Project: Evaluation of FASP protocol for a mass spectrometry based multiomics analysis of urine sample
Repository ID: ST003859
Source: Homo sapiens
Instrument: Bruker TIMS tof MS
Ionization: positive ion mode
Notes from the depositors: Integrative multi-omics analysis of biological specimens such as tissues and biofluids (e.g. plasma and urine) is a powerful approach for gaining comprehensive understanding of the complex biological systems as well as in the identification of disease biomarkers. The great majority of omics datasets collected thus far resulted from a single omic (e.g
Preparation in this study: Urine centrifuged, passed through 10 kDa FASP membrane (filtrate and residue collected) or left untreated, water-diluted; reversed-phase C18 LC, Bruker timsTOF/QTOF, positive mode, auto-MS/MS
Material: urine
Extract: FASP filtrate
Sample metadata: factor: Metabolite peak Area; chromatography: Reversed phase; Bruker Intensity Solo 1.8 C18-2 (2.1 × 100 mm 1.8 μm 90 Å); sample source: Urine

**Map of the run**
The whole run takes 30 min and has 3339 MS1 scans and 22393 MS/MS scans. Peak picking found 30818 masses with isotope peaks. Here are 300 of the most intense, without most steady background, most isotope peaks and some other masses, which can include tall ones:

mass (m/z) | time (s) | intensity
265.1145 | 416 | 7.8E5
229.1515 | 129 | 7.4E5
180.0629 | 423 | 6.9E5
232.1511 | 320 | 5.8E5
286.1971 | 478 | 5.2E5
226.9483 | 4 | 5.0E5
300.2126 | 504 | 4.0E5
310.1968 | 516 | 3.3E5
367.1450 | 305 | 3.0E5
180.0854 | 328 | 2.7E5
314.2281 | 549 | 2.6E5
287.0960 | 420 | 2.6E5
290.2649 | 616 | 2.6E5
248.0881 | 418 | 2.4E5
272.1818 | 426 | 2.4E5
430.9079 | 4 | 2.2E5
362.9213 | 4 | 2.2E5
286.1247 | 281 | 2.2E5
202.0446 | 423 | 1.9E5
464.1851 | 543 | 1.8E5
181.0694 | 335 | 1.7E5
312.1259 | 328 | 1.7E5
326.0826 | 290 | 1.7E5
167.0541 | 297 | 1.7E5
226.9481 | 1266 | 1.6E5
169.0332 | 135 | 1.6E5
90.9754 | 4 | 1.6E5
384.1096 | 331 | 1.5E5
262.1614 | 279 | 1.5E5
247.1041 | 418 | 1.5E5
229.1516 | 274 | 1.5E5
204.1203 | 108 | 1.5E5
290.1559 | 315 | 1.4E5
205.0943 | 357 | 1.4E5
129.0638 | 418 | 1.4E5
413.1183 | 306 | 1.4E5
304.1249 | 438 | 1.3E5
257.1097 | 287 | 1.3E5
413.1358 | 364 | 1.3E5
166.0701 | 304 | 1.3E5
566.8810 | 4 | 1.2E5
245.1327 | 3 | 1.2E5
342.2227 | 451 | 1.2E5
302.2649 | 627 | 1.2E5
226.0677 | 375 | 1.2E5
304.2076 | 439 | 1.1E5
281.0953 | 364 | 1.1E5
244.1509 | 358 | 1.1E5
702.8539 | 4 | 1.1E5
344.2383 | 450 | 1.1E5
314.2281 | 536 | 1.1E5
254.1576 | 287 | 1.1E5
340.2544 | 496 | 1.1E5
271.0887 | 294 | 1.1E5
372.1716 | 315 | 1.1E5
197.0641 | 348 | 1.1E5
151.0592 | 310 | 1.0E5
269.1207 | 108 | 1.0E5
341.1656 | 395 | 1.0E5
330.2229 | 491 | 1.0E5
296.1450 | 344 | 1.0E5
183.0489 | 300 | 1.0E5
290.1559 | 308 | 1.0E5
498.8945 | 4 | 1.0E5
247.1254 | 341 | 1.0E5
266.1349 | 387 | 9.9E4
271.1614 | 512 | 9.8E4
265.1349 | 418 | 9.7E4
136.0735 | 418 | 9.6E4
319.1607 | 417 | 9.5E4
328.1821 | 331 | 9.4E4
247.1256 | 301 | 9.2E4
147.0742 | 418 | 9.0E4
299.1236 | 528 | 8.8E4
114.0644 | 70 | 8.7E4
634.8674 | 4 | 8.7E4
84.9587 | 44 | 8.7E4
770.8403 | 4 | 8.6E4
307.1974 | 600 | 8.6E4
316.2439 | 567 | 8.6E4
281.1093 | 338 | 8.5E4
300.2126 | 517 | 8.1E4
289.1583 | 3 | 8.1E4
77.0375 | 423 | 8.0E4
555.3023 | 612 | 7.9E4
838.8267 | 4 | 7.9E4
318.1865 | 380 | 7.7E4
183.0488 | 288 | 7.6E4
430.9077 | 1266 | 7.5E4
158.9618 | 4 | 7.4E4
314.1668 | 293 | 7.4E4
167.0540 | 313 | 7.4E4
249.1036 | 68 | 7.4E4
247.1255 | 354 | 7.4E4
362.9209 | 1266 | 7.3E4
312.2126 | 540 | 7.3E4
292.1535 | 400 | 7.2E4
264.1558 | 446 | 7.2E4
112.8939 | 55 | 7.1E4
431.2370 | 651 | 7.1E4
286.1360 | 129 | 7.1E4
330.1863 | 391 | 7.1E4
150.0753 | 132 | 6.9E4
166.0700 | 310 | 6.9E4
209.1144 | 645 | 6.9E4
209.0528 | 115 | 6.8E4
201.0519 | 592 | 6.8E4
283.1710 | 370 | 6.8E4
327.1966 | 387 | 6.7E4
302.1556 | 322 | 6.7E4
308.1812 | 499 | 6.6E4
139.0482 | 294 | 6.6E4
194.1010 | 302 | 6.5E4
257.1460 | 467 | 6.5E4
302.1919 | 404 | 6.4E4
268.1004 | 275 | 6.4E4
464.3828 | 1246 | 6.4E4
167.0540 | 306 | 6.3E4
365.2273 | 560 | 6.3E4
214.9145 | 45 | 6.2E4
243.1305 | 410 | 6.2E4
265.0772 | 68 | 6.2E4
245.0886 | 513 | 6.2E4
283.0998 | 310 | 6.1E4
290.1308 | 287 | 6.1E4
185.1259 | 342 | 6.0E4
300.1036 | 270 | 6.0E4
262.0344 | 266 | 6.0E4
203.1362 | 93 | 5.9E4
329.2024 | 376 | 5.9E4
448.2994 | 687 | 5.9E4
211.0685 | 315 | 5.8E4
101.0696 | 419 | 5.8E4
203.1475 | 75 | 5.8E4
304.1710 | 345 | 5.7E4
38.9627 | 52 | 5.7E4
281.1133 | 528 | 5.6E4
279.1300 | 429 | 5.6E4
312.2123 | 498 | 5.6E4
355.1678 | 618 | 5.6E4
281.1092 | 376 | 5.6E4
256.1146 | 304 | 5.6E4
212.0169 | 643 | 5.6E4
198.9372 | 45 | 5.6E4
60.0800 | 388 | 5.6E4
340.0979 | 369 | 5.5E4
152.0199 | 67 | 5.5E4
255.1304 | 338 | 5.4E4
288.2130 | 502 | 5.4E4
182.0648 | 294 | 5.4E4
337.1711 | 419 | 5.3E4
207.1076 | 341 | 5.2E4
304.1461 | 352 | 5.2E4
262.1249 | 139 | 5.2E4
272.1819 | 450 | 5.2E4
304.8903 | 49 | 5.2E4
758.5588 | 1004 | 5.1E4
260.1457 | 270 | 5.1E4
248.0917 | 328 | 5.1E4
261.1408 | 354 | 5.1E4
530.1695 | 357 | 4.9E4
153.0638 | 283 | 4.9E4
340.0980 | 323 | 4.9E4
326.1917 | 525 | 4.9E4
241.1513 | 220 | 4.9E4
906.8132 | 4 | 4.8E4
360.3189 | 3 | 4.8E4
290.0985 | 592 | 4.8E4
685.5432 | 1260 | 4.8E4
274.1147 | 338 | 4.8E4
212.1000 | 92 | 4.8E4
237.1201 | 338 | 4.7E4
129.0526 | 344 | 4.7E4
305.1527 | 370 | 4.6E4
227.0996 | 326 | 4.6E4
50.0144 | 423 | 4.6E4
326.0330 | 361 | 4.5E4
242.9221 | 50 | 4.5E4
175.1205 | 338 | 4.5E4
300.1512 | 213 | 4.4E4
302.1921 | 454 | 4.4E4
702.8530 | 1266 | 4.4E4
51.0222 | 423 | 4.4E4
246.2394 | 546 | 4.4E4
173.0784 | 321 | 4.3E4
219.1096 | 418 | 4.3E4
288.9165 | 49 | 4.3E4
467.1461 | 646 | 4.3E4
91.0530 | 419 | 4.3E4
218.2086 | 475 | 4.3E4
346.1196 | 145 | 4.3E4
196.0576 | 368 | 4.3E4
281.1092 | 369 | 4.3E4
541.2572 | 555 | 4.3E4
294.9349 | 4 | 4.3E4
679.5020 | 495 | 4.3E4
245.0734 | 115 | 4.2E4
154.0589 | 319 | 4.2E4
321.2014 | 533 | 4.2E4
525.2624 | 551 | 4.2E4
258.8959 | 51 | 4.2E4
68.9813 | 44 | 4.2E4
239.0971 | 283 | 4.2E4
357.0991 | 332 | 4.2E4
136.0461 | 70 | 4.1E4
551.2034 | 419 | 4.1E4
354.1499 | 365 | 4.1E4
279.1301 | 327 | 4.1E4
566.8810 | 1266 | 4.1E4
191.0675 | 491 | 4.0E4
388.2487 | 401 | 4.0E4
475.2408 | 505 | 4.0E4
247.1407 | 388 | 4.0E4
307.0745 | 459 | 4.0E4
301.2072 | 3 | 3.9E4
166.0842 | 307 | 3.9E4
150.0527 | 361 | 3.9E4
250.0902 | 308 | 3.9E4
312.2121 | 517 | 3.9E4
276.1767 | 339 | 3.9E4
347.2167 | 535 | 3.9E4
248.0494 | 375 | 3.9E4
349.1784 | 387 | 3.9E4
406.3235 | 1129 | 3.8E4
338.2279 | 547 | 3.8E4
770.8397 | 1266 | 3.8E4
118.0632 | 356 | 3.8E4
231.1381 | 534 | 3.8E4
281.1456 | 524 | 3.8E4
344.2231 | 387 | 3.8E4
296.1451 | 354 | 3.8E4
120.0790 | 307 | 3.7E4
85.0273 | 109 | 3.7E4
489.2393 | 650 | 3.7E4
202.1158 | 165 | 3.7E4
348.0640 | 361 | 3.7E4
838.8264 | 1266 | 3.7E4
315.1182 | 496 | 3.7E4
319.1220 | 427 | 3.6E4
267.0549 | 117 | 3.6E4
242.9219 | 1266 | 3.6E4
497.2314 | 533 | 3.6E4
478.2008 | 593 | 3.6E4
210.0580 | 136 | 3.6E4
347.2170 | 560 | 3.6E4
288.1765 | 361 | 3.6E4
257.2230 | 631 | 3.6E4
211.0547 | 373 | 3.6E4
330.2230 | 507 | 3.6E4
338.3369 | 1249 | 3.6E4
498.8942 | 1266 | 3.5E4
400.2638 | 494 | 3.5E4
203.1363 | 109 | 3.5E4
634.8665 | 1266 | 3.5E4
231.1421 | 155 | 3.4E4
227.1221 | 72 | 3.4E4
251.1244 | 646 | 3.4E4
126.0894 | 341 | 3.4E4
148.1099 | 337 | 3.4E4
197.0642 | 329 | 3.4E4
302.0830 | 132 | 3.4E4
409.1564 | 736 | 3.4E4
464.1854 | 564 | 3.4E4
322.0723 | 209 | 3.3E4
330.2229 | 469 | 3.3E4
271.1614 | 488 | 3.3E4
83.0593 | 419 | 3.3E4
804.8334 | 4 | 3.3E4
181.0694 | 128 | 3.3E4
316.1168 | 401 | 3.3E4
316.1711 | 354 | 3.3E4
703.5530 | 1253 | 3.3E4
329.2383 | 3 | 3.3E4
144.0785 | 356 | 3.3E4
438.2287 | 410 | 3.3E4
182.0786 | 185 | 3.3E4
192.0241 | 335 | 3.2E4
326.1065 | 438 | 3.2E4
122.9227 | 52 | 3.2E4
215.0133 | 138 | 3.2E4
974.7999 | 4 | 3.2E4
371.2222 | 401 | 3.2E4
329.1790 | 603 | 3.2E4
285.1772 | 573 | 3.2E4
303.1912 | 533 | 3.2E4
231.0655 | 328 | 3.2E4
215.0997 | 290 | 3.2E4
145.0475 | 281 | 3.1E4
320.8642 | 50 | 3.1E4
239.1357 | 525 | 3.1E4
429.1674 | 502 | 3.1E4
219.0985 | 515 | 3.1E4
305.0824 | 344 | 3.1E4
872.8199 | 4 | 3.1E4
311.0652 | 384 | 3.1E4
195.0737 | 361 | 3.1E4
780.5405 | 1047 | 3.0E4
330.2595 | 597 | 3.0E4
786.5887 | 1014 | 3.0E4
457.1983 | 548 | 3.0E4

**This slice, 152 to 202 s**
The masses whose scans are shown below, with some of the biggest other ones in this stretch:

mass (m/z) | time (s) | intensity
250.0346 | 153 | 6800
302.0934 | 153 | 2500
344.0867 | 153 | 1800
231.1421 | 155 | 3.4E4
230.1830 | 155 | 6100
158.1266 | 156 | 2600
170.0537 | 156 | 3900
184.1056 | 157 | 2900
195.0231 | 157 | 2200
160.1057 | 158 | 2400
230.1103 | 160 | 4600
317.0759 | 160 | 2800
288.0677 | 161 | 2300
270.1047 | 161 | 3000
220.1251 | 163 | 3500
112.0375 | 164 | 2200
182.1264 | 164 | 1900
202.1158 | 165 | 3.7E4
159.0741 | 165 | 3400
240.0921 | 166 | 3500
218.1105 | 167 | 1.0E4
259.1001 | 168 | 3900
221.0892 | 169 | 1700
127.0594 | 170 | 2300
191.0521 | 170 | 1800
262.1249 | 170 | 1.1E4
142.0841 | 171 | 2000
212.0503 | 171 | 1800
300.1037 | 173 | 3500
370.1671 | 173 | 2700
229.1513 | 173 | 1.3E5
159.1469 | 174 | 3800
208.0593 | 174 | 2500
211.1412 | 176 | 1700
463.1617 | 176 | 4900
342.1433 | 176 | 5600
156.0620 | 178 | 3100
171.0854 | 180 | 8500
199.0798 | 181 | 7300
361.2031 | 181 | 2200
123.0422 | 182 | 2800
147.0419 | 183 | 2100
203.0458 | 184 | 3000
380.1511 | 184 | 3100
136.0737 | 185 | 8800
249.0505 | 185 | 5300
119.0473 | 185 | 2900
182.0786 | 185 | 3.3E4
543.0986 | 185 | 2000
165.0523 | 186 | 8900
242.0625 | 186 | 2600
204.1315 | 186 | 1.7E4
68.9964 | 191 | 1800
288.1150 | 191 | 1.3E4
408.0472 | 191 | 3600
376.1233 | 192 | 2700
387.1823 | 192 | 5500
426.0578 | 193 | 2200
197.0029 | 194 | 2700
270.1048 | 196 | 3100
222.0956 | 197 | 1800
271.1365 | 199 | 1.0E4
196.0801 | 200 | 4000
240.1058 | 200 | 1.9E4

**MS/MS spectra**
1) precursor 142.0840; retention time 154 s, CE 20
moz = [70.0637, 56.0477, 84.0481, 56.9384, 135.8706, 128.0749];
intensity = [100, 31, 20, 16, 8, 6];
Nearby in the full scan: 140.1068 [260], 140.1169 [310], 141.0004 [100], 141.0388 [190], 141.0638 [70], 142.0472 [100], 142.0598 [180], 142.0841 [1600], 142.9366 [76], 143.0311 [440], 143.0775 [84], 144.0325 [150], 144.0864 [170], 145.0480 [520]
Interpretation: Ion formula C7H12NO2+; adduct and structure open. Possibly formed in the source. Confidence 0.97.
Peaks: 56.0477 C3H6N+; 70.0637 C4H8N+

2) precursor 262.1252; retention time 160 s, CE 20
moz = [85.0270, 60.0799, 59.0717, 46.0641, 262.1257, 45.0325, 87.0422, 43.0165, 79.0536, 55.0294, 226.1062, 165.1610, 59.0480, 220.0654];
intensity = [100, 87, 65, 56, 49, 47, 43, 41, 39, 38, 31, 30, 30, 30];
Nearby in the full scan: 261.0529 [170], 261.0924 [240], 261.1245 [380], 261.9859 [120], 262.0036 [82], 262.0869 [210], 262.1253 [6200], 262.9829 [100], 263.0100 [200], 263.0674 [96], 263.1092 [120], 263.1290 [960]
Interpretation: Best ion formula, uncertain: C11H20NO6+. This scan alone may not settle the call. Confidence 0.89.
Peaks: 43.0165 C2H3O+; 45.0325 C2H5O+; 46.0641 C2H8N+; 59.0480 C3H7O+; 60.0799 C3H10N+; 79.0536 C6H7+; 85.0270 C4H5O2+; 87.0422 C4H7O2+; 226.1062 C11H16NO4+; 262.1257 C11H20NO6+ (precursor)

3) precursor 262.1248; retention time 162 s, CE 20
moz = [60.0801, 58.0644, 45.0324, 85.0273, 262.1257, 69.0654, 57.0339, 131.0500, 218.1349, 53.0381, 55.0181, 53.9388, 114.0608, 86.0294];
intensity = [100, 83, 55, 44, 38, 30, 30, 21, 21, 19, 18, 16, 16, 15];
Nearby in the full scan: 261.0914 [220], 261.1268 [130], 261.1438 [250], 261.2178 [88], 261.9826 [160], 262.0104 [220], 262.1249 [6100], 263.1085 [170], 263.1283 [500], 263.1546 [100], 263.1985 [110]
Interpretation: Best ion formula, uncertain: C11H20NO6+. Confidence 0.60.
Peaks: 45.0324 C2H5O+; 53.0381 C4H5+; 55.0181 C3H3O+; 57.0339 C3H5O+; 58.0644 C3H8N+; 60.0801 C3H10N+; 85.0273 C4H5O2+; 131.0500 C9H7O+; 262.1257 C11H20NO6+ (precursor)

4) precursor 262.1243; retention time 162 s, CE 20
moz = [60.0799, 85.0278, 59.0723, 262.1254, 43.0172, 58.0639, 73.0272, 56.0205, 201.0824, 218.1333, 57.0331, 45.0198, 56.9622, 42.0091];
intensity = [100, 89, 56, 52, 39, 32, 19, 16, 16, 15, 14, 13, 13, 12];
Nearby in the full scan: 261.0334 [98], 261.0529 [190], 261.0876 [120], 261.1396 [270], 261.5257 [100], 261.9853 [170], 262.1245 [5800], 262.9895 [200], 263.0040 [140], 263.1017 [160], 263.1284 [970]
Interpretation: Best ion formula, uncertain: C11H20NO6+. This scan alone may not settle the call. Confidence 0.88.
Peaks: 43.0172 C2H3O+; 57.0331 C3H5O+; 58.0639 C3H8N+; 60.0799 C3H10N+; 73.0272 C3H5O2+; 85.0278 C4H5O2+; 262.1254 C11H20NO6+ (precursor)

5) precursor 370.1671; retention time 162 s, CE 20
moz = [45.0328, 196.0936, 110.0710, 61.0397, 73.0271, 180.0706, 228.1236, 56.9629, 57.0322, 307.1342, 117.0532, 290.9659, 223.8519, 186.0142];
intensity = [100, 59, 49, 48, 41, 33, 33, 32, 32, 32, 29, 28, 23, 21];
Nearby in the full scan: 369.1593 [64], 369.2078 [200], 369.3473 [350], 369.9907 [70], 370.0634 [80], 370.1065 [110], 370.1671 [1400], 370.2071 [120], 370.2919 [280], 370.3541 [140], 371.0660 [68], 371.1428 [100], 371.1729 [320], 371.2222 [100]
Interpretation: By mass alone: 117.0532 C5H9O3+, 73.0271 C3H5O2+, 57.0322 C3H5O+, 45.0328 C2H5O+. No formula scored well. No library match.

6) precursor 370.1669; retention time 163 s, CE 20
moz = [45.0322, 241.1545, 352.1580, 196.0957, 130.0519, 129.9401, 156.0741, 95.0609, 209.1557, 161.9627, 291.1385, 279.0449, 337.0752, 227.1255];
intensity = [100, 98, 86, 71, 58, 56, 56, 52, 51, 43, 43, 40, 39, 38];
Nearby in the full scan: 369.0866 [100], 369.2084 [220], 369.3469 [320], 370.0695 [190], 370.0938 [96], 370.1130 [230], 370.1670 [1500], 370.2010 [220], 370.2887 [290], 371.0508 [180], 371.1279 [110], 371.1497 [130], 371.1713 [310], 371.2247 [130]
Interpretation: Neutral losses: H2O to 352.1580. By mass alone: 95.0609 C5H7N2+, 45.0322 C2H5O+. No formula scored well. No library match.

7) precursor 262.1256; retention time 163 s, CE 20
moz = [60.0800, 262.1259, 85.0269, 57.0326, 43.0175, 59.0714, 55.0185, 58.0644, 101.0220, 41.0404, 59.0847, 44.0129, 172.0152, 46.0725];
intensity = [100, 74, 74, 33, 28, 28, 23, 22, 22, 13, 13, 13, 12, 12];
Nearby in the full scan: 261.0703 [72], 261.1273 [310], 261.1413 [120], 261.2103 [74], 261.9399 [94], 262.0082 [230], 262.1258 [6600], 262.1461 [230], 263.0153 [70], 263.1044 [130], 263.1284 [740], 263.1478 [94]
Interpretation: Fragments are those of a acylcarnitine. Mass fits CAR 4:1;O2, C11H19NO6, as [M+H]+.
Peaks: 43.0175 C2H3O+; 44.0129 CH2NO+; 55.0185 C3H3O+; 57.0326 C3H5O+; 58.0644 C3H8N+; 59.0847 C4H11+; 60.0800 C3H10N+; 85.0269 C4H5O2+; 101.0220 C4H5O3+; 262.1259 C11H20NO6+ (precursor)

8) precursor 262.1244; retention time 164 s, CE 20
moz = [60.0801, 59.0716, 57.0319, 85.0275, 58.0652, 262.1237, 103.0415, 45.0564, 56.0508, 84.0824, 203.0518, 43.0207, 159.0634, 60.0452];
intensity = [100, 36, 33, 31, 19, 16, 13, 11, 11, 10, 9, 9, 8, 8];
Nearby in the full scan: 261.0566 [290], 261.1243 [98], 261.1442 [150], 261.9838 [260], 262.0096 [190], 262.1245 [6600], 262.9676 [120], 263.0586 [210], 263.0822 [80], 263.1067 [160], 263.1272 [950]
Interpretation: Likely formula C11H19NO6 ([M+H]+, ion C11H20NO6+). This scan alone may not settle the call. Confidence 0.75.
Peaks: 56.0508 C3H6N+; 57.0319 C3H5O+; 58.0652 C3H8N+; 60.0452 C2H6NO+; 60.0801 C3H10N+; 85.0275 C4H5O2+; 159.0634 C7H11O4+; 203.0518 C8H11O6+

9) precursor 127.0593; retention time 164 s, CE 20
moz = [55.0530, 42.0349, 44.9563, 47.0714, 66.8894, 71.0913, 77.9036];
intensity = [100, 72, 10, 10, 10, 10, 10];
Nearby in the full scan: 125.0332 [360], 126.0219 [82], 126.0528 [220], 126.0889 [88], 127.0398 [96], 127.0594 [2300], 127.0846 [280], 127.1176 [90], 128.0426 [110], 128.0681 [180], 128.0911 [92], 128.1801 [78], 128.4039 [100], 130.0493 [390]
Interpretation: Best ion formula, uncertain: C4H7N4O+. This scan alone may not settle the call.

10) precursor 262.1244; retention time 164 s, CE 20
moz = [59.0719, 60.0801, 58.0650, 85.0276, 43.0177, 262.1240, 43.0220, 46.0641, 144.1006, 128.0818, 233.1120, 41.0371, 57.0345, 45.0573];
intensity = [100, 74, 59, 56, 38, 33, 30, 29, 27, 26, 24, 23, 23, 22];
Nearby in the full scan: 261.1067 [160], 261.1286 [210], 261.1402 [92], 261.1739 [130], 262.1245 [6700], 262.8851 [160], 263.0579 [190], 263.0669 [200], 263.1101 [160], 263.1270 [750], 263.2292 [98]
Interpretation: A weak lead: CAR 4:1;O2, C11H19NO6, [M+H]+. This scan alone may not settle the call. Confidence 0.52.
Peaks: 41.0371 C3H5+; 43.0177 C2H3O+; 46.0641 C2H8N+; 57.0345 C3H5O+; 58.0650 C3H8N+; 60.0801 C3H10N+; 85.0276 C4H5O2+; 144.1006 C7H14NO2+

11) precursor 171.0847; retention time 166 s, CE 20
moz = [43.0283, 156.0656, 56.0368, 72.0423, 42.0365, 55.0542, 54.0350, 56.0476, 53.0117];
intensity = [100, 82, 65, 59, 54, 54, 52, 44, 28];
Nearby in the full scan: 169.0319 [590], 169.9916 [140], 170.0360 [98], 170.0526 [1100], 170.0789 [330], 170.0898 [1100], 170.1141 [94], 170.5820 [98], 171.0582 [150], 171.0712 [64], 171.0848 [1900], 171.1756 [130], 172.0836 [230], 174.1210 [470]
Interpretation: Ion formula C6H11N4O2+; adduct and structure open. Confidence 1.00. Class: Diazines.
Peaks: 53.0117 C2HN2+; 54.0350 C3H4N+; 55.0542 C4H7+; 56.0476 C3H6N+

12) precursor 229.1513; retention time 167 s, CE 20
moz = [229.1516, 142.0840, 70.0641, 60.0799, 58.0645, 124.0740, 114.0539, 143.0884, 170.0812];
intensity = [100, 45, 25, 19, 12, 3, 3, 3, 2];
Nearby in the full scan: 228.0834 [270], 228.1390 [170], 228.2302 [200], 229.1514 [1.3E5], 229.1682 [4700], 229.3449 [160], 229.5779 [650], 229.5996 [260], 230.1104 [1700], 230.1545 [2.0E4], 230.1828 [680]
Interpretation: Likely Tmap, CC(C(=O)N1CCCC1C(=O)[O-])[N+](C)(C)C (C11H21N2O3, [M]+). Confidence 0.70. Class: Carboxylic acids and derivatives.
Candidates for C11H20N2O3 [M]+, with the chance of each: Tmap, CC(C(=O)N1CCCC1C(=O)[O-])[N+](C)(C)C (0.70); other (0.30)
Peaks: 58.0645 C3H8N+; 60.0799 C3H10N+ protonated trimethylamine; 70.0641 C4H8N+ pyrrolinium (proline/pyrrolidine immonium); 114.0539 C5H8NO2+; 124.0740 C7H10NO+; 142.0840 C7H12NO2+; 170.0812 C8H12NO3+; 229.1516 C11H21N2O3+ (precursor)

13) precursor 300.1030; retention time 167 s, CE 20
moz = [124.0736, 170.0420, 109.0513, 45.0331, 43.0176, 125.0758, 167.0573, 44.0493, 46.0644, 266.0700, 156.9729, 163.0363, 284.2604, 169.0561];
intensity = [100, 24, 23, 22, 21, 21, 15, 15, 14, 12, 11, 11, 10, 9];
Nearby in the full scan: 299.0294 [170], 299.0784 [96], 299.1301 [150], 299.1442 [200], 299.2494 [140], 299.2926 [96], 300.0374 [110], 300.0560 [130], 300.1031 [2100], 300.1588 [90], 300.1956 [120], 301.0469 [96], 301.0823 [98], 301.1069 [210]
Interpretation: Best ion formula, uncertain: C13H18NO7+. This scan alone may not settle the call. Confidence 0.72.
Peaks: 43.0176 C2H3O+; 44.0493 C2H6N+; 45.0331 C2H5O+; 46.0644 C2H8N+; 124.0736 C7H10NO+; 163.0363 C9H7O3+

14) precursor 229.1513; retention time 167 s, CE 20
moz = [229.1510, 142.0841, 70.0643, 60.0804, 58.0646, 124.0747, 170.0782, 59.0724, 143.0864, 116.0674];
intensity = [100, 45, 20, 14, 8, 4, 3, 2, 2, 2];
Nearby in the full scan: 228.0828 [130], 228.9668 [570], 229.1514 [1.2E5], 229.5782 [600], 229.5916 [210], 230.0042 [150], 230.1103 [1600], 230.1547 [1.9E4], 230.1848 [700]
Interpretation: [M]+ of C11H21N2O3; best candidate, uncertain: Tmap, CC(C(=O)N1CCCC1C(=O)[O-])[N+](C)(C)C. Confidence 0.70. Class: Carboxylic acids and derivatives.
Candidates for C11H20N2O3 [M]+, with the chance of each: Tmap, CC(C(=O)N1CCCC1C(=O)[O-])[N+](C)(C)C (0.70); other (0.30)
Peaks: 58.0646 C3H8N+; 60.0804 C3H10N+; 70.0643 C4H8N+; 124.0747 C7H10NO+; 142.0841 C7H12NO2+; 229.1510 C11H21N2O3+ (precursor)

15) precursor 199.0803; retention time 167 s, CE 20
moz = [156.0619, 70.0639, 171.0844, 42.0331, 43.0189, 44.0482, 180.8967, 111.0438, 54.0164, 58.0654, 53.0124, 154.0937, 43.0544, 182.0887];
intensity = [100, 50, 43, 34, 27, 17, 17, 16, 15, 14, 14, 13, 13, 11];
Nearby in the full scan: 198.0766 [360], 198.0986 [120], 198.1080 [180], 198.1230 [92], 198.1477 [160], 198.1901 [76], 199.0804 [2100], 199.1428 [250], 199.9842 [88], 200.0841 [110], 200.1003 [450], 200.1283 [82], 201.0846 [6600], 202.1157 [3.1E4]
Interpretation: Best ion formula, uncertain: C7H11N4O3+. This scan alone may not settle the call. Confidence 0.74.
Peaks: 42.0331 C2H4N+; 43.0189 C2H3O+; 43.0544 C3H7+; 44.0482 C2H6N+; 53.0124 C2HN2+; 58.0654 C3H8N+; 70.0639 C4H8N+

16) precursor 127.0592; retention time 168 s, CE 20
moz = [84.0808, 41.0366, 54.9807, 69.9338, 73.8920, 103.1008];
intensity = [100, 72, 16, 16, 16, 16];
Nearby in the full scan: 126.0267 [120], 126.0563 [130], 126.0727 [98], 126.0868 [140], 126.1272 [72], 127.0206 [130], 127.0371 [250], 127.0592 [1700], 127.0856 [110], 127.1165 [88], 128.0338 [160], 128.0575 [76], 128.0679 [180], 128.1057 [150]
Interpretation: Best ion formula, uncertain: C4H7N4O+. This scan alone may not settle the call. Some main peaks are unassigned, so the spectrum may be mixed.

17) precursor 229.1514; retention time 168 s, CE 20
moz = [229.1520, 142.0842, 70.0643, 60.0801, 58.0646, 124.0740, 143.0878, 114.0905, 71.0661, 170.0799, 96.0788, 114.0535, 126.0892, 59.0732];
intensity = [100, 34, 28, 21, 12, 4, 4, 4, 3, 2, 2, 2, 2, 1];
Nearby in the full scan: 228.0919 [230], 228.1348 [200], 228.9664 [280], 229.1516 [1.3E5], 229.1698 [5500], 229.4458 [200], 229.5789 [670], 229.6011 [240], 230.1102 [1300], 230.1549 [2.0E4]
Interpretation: Best ion formula, uncertain: C11H21N2O3+. Confidence 0.65.
Peaks: 58.0646 C3H8N+; 60.0801 C3H10N+; 70.0643 C4H8N+; 96.0788 C6H10N+; 114.0535 C5H8NO2+; 114.0905 C6H12NO+; 124.0740 C7H10NO+; 126.0892 C7H12NO+; 142.0842 C7H12NO2+; 170.0799 C8H12NO3+; 229.1520 C11H21N2O3+ (precursor)

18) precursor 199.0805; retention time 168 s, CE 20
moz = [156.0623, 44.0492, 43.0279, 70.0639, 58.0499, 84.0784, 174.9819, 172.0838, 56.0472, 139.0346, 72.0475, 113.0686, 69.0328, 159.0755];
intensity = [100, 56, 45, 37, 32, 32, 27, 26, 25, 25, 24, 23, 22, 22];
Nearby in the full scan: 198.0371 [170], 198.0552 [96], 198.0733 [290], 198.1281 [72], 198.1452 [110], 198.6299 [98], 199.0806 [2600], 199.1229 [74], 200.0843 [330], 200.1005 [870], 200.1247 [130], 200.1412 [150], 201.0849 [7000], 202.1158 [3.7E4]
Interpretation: Best ion formula, uncertain: C7H11N4O3+. This scan alone may not settle the call. Confidence 0.74.
Peaks: 44.0492 C2H6N+; 69.0328 C4H5O+; 70.0639 C4H8N+; 84.0784 C5H10N+; 113.0686 C5H9N2O+; 159.0755 C6H11N2O3+

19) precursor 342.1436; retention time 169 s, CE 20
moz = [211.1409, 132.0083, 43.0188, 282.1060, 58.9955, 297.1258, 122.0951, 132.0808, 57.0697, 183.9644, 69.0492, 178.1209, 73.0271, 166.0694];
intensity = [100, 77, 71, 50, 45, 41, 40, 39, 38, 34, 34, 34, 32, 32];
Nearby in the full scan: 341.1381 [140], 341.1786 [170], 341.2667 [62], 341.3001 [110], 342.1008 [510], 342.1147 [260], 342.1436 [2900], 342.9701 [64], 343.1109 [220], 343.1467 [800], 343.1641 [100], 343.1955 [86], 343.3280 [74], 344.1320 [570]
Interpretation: By mass alone: 73.0271 C3H5O2+, 57.0697 C4H9+, 43.0188 C2H3O+. No formula scored well. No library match.

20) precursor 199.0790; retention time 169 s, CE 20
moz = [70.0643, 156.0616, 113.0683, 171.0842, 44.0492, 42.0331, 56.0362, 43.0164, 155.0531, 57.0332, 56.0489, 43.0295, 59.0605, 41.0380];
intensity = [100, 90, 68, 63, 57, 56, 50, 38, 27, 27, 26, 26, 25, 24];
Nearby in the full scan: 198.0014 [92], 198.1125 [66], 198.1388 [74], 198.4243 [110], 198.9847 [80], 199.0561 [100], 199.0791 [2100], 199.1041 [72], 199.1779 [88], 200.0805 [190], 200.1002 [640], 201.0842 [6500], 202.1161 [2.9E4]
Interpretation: Likely formula C7H10N4O3 ([M+H]+, ion C7H11N4O3+). This scan alone may not settle the call. Confidence 0.76.
Peaks: 41.0380 C3H5+; 42.0331 C2H4N+; 44.0492 C2H6N+; 56.0489 C3H6N+; 57.0332 C3H5O+; 59.0605 C2H7N2+; 70.0643 C4H8N+

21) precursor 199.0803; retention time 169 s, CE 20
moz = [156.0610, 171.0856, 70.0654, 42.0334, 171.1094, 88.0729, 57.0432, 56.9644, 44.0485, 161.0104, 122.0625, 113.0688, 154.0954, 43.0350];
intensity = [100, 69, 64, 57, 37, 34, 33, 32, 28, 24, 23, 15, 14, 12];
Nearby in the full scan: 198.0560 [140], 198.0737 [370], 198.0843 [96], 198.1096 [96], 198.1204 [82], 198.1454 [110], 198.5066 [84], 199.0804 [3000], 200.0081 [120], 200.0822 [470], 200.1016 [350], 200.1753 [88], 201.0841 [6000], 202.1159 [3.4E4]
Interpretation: Likely formula C7H10N4O3 ([M+H]+, ion C7H11N4O3+). This scan alone may not settle the call. Confidence 0.76.
Peaks: 42.0334 C2H4N+; 44.0485 C2H6N+; 57.0432 C2H5N2+; 70.0654 C4H8N+; 113.0688 C5H9N2O+; 171.0856 C6H11N4O2+

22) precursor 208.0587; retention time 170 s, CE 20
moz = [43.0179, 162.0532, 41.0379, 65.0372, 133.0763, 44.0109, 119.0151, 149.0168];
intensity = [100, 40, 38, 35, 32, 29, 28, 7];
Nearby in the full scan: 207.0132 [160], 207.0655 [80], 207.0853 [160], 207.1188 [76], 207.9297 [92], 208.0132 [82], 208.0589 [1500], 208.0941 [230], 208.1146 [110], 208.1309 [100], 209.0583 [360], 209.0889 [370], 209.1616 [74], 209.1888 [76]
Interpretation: Formula C10H9NO4 ([M+H]+), rings plus double bonds: 7. No structure assigned.
Peaks: 41.0379 C3H5+; 43.0179 C2H3O+; 65.0372 C5H5+; 162.0532 C9H8NO2+

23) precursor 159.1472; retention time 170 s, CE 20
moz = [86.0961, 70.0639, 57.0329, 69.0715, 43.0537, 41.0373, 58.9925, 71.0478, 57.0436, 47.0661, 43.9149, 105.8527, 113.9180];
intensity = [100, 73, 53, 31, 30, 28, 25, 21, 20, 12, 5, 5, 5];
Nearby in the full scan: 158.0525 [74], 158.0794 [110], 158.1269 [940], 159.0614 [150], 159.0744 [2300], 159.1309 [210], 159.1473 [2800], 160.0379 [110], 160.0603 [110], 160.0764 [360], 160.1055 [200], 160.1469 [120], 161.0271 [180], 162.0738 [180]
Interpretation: Likely formula C8H18N2O ([M+H]+, ion C8H19N2O+). Confidence 0.91.
Peaks: 41.0373 C3H5+; 43.0537 C3H7+; 57.0329 C3H5O+; 57.0436 C2H5N2+; 70.0639 C4H8N+; 71.0478 C4H7O+; 86.0961 C5H12N+

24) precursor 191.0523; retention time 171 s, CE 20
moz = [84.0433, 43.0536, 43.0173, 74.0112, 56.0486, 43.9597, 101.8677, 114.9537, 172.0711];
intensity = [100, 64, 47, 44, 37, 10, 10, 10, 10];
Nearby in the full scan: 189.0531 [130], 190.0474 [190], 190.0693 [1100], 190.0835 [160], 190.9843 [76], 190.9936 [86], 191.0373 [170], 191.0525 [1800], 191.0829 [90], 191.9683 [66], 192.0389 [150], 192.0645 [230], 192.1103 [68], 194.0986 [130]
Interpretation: By mass alone: 56.0486 C3H6N+, 43.0536 C3H7+, 43.0173 C2H3O+. No formula scored well. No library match.

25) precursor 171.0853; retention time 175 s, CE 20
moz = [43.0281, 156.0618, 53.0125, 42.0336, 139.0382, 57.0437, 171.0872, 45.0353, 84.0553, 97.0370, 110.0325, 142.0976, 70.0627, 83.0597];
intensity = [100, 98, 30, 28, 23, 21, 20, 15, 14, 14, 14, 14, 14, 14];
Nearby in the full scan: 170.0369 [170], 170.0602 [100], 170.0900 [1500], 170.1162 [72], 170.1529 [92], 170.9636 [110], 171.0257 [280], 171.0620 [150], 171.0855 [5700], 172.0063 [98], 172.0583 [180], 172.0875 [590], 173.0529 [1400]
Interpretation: Elutes with scan 21, which has this ion among its fragments, so it may be a piece formed before the scan. Going by this scan only: Ion formula C6H11N4O2+; adduct and structure open. Confidence 1.00. Class: Diazines.
Peaks: 42.0336 C2H4N+; 53.0125 C2HN2+; 57.0437 C2H5N2+; 83.0597 C4H7N2+; 84.0553 C3H6N3+; 110.0325 C4H4N3O+; 171.0872 C6H11N4O2+ (precursor)

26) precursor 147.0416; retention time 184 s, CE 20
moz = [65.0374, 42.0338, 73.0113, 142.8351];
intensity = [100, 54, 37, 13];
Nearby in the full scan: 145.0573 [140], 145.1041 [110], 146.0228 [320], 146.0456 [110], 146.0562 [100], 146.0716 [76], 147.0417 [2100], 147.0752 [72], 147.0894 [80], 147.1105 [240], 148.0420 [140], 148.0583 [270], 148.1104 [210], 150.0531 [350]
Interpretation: Best ion formula, uncertain: C9H7O2+. This scan alone may not settle the call. Some main peaks are unassigned, so the spectrum may be mixed.

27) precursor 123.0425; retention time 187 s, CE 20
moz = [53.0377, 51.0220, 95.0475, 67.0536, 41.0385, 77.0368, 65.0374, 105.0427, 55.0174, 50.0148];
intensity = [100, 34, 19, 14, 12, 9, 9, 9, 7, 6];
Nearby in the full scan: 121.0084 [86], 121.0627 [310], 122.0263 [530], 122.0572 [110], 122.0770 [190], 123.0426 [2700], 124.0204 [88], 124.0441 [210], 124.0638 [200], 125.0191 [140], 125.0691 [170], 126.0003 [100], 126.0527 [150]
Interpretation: Ion formula C7H7O2+; adduct and structure open. Confidence 0.95.
Peaks: 41.0385 C3H5+; 51.0220 C4H3+; 53.0377 C4H5+; 55.0174 C3H3O+; 65.0374 C5H5+; 67.0536 C5H7+; 77.0368 C6H5+; 95.0475 C6H7O+

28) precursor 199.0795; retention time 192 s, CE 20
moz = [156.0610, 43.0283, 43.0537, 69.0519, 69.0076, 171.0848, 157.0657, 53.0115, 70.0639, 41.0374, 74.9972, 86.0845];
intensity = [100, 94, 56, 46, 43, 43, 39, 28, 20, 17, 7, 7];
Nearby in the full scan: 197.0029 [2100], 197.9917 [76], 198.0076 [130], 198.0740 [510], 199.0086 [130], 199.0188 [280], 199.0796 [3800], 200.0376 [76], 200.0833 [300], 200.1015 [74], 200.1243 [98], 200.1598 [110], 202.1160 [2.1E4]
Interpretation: Likely formula C7H10N4O3 ([M+H]+, ion C7H11N4O3+). This scan alone may not settle the call. Confidence 0.90.
Candidates for C7H10N4O3 [M+H]+, with the chance of each: N-(2-amino-4,6-dimethoxypyrimidin-5-yl)formamide, COc1nc(N)nc(OC)c1NC=O (0.09); 6-Amino-5-(N-methylformylamino)-1-methyluracil, CN(C=O)c1c(N)n(C)c(=O)[nH]c1=O (0.03); other (0.88)
Peaks: 41.0374 C3H5+; 43.0537 C3H7+; 53.0115 C2HN2+; 69.0076 C2HN2O+; 70.0639 C4H8N+; 171.0848 C6H11N4O2+

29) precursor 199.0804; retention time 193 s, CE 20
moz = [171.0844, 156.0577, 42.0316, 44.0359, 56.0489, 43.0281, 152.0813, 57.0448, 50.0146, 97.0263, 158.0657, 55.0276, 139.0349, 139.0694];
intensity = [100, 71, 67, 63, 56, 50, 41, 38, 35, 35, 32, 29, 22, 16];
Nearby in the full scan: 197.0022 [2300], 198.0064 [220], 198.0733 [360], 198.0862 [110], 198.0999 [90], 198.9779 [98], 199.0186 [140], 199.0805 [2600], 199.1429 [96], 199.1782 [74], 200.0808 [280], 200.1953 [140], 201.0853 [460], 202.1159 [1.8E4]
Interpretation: Ion formula C7H11N4O3+; adduct and structure open. This scan alone may not settle the call.

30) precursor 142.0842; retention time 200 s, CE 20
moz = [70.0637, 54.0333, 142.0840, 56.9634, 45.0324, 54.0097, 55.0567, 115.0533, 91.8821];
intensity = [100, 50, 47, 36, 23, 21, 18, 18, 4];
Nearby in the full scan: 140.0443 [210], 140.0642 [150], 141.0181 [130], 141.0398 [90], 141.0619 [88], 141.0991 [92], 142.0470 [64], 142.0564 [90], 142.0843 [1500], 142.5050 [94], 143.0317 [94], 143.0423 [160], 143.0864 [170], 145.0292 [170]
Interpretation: Best ion formula, uncertain: C7H12NO2+. This scan alone may not settle the call. Confidence 0.87.
Peaks: 45.0324 C2H5O+; 54.0333 C3H4N+; 70.0637 C4H8N+; 142.0840 C7H12NO2+ (precursor)

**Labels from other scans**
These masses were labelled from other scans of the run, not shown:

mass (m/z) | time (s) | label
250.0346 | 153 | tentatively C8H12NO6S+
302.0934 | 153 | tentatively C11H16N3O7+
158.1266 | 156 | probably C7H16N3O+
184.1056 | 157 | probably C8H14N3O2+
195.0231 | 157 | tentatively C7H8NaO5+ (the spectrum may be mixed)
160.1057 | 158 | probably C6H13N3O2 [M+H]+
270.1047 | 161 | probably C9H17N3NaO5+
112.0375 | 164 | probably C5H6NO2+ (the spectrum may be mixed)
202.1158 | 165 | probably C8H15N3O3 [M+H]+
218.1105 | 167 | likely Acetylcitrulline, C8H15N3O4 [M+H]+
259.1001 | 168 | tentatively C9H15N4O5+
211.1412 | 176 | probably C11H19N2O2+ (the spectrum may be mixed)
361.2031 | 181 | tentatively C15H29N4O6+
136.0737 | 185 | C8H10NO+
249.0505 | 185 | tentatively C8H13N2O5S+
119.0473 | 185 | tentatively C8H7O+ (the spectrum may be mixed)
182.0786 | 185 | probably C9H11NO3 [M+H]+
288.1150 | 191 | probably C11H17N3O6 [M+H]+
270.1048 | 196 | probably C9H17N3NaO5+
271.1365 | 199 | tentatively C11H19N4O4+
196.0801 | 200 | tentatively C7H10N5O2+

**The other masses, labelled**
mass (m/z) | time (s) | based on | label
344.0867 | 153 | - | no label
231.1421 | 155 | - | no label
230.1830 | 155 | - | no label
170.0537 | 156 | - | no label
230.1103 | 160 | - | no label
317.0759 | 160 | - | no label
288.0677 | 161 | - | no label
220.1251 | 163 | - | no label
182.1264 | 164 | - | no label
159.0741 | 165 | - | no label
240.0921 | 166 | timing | probably [M+Na]+ of the molecule that gives 218.1105 (likely Acetylcitrulline)
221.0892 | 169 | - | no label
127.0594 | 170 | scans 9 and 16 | tentatively C4H7N4O+
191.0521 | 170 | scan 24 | no label
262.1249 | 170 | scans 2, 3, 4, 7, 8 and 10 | CAR 4:1;O2, C11H19NO6 [M+H]+
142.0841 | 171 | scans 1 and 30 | probably C7H12NO2+
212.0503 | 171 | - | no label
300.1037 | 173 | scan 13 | tentatively C13H18NO7+
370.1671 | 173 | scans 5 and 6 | no label
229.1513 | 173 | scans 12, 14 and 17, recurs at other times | likely Tmap, C11H21N2O3 [M]+ (perhaps background, or a peak's tail)
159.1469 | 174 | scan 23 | probably C8H18N2O [M+H]+
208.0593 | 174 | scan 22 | probably C10H9NO4 [M+H]+
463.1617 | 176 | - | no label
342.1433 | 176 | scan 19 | no label
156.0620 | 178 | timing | probably an in-source fragment of the molecule that gives 199.0798 (C7H10N4O3)
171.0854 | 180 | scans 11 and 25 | C6H11N4O2+
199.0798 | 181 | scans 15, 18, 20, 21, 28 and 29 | probably C7H10N4O3 [M+H]+
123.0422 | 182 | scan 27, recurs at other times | C7H7O2+ (perhaps background, or a peak's tail)
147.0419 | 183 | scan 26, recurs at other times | tentatively C9H7O2+ (the spectrum may be mixed) (perhaps background, or a peak's tail)
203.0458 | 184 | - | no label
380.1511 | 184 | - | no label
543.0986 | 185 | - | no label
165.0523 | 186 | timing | probably [M+H-NH3]+ of the molecule that gives 182.0786 (C9H11NO3)
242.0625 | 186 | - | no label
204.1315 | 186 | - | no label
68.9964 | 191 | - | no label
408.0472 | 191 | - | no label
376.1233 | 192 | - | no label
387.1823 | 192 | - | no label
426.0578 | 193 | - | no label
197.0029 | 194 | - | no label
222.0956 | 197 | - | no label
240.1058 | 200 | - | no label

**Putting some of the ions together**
- At 167 s, 2 masses probably come from one molecule, likely Acetylcitrulline (C8H15N3O4): 218.1105 [M+H]+ and 240.0921 [M+Na]+.
- At 181 s, 2 masses probably come from one molecule, C7H10N4O3: 199.0798 [M+H]+ and 156.0620 fragment.
- At 185 s, 2 masses probably come from one molecule, C9H11NO3: 182.0786 [M+H]+ and 165.0523 [M+H-NH3]+.